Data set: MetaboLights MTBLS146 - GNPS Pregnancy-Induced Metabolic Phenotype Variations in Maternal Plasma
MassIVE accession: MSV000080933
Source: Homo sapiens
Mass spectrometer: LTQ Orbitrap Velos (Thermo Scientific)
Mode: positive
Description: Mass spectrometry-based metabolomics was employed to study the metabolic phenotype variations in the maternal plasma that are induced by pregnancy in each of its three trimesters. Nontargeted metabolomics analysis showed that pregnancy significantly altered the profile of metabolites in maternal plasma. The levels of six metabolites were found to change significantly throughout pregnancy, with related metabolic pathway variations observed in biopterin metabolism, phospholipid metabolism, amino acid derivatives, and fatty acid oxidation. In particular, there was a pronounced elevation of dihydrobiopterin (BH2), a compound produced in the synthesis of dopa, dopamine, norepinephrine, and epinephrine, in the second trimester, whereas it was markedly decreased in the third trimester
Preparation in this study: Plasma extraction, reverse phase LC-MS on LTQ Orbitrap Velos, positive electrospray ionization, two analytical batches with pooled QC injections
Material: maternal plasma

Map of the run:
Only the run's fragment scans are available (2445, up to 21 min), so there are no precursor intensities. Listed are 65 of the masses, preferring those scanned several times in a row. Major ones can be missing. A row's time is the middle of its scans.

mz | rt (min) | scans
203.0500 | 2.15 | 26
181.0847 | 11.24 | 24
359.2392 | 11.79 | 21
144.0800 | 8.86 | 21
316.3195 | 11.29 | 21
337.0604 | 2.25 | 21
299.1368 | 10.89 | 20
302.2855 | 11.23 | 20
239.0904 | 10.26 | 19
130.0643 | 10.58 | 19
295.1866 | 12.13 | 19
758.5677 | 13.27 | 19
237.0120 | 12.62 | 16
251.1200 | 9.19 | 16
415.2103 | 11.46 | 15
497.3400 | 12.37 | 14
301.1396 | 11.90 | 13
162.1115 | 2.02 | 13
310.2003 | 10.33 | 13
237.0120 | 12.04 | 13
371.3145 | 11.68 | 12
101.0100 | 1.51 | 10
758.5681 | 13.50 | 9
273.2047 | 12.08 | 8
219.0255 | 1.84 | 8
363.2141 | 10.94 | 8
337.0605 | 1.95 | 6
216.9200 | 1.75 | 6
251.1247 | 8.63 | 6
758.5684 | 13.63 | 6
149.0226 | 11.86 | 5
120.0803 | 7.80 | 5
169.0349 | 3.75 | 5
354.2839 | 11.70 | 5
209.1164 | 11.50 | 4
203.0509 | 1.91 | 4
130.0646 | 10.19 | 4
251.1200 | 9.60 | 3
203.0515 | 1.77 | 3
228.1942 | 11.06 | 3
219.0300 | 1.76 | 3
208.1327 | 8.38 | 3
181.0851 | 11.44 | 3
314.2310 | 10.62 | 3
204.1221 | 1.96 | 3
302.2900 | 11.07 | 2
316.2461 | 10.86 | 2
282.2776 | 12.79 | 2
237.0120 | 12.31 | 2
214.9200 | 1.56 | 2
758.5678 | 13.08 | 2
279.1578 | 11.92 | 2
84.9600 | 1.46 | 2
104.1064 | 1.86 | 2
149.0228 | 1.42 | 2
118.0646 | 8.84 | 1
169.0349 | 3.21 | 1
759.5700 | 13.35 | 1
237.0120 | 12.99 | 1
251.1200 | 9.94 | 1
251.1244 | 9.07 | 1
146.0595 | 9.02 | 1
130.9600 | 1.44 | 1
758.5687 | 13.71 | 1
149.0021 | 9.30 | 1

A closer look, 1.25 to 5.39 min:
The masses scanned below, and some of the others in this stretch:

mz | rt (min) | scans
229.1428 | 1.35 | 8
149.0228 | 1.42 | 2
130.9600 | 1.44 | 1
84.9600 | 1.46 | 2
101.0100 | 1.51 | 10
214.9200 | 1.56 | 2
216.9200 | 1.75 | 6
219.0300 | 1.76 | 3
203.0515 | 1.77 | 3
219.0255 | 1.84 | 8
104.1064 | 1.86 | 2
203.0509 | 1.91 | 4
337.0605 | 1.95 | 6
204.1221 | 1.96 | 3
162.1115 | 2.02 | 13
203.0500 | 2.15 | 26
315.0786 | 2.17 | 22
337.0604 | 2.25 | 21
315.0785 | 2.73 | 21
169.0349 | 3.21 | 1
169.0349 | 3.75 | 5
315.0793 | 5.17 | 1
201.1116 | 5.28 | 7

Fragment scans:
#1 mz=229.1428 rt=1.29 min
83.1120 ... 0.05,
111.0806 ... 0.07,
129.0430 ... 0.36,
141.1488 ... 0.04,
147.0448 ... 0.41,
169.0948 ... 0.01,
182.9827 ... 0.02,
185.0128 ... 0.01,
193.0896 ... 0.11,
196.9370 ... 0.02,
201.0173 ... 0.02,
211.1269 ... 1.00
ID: Tentative composition C12H21O4+. This scan alone may not settle the call. Much of the strong signal is not assigned to this ion.

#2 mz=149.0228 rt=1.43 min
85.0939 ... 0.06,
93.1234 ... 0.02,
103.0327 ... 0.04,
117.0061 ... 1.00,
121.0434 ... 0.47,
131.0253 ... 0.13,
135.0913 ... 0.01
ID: Tentative composition C8H5O3+. This scan alone may not settle the call. Much of the strong signal is not assigned to this ion.

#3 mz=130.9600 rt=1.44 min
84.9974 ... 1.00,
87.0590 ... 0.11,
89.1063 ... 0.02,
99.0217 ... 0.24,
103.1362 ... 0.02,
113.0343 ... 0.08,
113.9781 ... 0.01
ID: Reads as inorganic or metal-containing ion. This scan alone may not settle the call.

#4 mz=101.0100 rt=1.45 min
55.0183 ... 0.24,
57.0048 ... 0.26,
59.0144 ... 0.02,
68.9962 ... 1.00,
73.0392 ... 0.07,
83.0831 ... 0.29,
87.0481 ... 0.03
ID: Reads as inorganic or metal-containing ion. This scan alone may not settle the call.

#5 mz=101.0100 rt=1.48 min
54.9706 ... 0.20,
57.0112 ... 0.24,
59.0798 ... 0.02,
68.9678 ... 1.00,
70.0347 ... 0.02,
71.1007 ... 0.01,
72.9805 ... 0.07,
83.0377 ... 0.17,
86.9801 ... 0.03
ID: Reads as inorganic or metal-containing ion. This scan alone may not settle the call.

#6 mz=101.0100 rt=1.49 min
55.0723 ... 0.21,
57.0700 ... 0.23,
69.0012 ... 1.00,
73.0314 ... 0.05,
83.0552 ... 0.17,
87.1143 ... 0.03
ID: Reads as inorganic or metal-containing ion. This scan alone may not settle the call.

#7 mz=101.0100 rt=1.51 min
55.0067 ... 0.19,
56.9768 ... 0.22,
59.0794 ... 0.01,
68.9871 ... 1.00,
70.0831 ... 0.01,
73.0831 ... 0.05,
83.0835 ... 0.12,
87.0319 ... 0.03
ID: Reads as inorganic or metal-containing ion. This scan alone may not settle the call.

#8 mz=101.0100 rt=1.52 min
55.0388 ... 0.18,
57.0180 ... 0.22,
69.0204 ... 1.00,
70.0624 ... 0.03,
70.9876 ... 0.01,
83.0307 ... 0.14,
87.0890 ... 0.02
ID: Reads as inorganic or metal-containing ion. This scan alone may not settle the call.

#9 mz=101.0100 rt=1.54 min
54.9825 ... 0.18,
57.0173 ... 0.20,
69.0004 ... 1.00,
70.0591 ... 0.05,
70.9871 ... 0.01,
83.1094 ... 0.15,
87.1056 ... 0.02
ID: Reads as inorganic or metal-containing ion. This scan alone may not settle the call.

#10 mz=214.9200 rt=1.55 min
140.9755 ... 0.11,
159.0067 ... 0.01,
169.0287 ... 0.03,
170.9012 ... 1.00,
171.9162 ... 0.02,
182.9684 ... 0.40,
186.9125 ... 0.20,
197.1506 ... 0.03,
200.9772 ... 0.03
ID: Reads as inorganic or metal-containing ion.

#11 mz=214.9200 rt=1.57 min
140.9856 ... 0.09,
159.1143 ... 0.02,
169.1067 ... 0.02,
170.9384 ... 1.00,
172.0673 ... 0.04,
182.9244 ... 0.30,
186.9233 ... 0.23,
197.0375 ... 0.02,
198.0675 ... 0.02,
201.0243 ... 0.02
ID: Reads as inorganic or metal-containing ion.

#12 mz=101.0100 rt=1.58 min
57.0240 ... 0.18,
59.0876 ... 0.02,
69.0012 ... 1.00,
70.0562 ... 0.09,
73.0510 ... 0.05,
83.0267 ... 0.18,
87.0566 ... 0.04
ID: Reads as inorganic or metal-containing ion. This scan alone may not settle the call.

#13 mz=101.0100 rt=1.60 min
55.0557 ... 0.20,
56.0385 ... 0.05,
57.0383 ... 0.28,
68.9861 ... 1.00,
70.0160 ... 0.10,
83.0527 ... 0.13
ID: Reads as inorganic or metal-containing ion. This scan alone may not settle the call.

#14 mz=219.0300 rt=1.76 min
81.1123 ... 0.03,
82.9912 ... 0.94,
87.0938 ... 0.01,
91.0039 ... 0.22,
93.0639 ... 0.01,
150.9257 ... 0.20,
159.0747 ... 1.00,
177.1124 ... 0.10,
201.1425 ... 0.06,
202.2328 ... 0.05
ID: Reads as inorganic or metal-containing ion. This scan alone may not settle the call.

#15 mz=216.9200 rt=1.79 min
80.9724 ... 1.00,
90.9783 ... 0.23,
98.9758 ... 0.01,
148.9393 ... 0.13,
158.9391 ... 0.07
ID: Reads as inorganic or metal-containing ion. This scan alone may not settle the call.

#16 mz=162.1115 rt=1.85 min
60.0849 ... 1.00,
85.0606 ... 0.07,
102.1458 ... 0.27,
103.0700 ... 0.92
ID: Tentative composition C7H16NO3+. Much of the strong signal is not assigned to this ion.

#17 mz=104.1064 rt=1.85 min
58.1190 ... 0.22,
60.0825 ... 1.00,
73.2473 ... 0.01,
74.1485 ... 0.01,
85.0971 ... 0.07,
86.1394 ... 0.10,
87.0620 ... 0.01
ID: Tentative composition C5H14NO+. Much of the strong signal is not assigned to this ion.

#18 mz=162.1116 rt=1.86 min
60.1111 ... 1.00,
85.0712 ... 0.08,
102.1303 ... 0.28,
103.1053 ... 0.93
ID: Tentative composition C7H16NO3+. Much of the strong signal is not assigned to this ion.

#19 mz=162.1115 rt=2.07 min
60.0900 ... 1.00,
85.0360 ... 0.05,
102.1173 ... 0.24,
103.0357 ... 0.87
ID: Tentative composition C7H16NO3+. This scan alone may not settle the call. Much of the strong signal is not assigned to this ion.

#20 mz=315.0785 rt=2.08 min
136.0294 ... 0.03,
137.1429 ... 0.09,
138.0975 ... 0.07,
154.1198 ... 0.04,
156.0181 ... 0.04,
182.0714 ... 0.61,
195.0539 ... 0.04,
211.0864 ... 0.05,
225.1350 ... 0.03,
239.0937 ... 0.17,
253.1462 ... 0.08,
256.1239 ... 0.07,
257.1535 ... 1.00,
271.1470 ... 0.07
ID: Tentative composition C10H16N2NaO8+. This scan alone may not settle the call. Much of the strong signal is not assigned to this ion.

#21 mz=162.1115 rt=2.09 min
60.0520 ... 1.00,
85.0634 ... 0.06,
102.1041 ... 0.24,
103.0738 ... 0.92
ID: Tentative composition C7H16NO3+. This scan alone may not settle the call.
Peak assignments: 85.0634 = C5H9O+; 103.0738 = C5H11O2+

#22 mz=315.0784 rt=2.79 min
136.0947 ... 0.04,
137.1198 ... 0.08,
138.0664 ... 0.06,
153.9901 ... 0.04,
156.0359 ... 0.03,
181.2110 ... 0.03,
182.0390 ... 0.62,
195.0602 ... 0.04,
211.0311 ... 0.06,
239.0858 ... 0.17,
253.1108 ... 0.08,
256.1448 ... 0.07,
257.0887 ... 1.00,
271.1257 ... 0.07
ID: Likely EDTA, O=C(O)CN(CCN(CC(=O)O)CC(=O)O)CC(=O)O (C10H16N2O8, [M+Na]+). This scan alone may not settle the call.
Peak assignments: 211.0311 = C6H8N2NaO5+; 239.0858 = C7H15N2O7+
Candidates for C10H16N2O8 [M+Na]+, with the chance of each: EDTA, O=C(O)CN(CCN(CC(=O)O)CC(=O)O)CC(=O)O, p=0.71; not listed, p=0.29

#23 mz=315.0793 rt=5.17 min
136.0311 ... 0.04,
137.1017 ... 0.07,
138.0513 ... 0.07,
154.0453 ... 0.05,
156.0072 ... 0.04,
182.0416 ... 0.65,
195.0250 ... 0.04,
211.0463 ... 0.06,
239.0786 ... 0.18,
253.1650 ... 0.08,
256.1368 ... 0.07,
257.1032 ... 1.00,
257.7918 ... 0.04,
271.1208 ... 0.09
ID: Tentative composition C10H16N2NaO8+. Much of the strong signal is not assigned to this ion.

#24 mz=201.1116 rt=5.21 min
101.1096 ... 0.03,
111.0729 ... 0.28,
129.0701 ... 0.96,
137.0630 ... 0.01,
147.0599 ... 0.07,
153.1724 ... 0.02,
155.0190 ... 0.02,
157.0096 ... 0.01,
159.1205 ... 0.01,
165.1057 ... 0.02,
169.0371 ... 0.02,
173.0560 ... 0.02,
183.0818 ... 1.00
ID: Tentative composition C10H17O4+. This scan alone may not settle the call. Much of the strong signal is not assigned to this ion.

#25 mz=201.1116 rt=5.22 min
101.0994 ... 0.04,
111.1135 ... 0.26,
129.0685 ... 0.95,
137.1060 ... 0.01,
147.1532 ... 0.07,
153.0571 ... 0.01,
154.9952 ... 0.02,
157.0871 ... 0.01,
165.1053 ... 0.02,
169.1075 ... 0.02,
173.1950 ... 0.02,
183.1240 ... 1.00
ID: Tentative composition C10H17O4+. This scan alone may not settle the call. Much of the strong signal is not assigned to this ion.

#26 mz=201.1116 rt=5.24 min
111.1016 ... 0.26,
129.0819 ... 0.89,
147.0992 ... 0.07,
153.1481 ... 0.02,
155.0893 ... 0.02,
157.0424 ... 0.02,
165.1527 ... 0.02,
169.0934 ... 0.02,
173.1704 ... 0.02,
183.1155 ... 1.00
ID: Tentative composition C10H17O4+. This scan alone may not settle the call. Much of the strong signal is not assigned to this ion.

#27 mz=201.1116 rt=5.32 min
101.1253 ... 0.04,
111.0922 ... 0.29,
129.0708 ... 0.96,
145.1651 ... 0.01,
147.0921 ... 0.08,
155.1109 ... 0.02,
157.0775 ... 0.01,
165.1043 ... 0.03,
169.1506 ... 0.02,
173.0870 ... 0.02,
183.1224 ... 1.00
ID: Tentative composition C10H17O4+. This scan alone may not settle the call. Much of the strong signal is not assigned to this ion.

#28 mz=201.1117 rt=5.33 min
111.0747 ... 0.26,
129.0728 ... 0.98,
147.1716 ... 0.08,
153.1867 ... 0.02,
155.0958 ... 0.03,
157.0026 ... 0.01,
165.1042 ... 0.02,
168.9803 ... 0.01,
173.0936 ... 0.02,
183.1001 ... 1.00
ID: Tentative composition C10H17O4+. This scan alone may not settle the call. Much of the strong signal is not assigned to this ion.

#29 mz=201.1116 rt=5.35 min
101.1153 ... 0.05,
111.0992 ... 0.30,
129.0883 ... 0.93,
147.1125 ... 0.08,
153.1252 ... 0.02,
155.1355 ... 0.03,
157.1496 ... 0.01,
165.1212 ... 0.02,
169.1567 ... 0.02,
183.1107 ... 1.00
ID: Tentative composition C10H17O4+. This scan alone may not settle the call. Much of the strong signal is not assigned to this ion.

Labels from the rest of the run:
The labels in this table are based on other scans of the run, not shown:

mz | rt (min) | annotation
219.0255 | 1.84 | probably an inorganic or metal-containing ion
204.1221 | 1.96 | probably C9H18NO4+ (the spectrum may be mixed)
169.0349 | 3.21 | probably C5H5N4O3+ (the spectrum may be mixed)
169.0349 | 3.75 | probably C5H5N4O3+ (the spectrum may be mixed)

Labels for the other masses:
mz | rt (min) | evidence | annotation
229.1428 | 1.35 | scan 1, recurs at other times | tentatively C12H21O4+ (the spectrum may be mixed) (perhaps background, or a peak's tail)
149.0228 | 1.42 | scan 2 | tentatively C8H5O3+ (the spectrum may be mixed)
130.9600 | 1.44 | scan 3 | probably an inorganic or metal-containing ion
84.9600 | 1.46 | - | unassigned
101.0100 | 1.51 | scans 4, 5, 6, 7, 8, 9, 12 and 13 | probably an inorganic or metal-containing ion
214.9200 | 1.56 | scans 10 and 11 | probably an inorganic or metal-containing ion
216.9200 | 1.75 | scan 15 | probably an inorganic or metal-containing ion
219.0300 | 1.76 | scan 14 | probably an inorganic or metal-containing ion
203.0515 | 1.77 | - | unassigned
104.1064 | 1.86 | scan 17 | tentatively C5H14NO+ (the spectrum may be mixed)
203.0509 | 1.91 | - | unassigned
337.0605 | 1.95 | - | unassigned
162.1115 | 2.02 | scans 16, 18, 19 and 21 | tentatively C7H16NO3+ (the spectrum may be mixed)
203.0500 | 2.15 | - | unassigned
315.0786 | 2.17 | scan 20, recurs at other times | tentatively C10H16N2NaO8+ (the spectrum may be mixed) (perhaps background, or a peak's tail)
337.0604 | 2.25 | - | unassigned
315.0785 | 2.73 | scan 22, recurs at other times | likely EDTA, C10H16N2O8 [M+Na]+, usually a lab contaminant (perhaps background, or a peak's tail)
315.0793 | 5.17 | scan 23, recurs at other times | tentatively C10H16N2NaO8+ (the spectrum may be mixed) (perhaps background, or a peak's tail)
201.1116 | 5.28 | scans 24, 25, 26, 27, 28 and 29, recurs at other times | tentatively C10H17O4+ (the spectrum may be mixed) (perhaps background, or a peak's tail)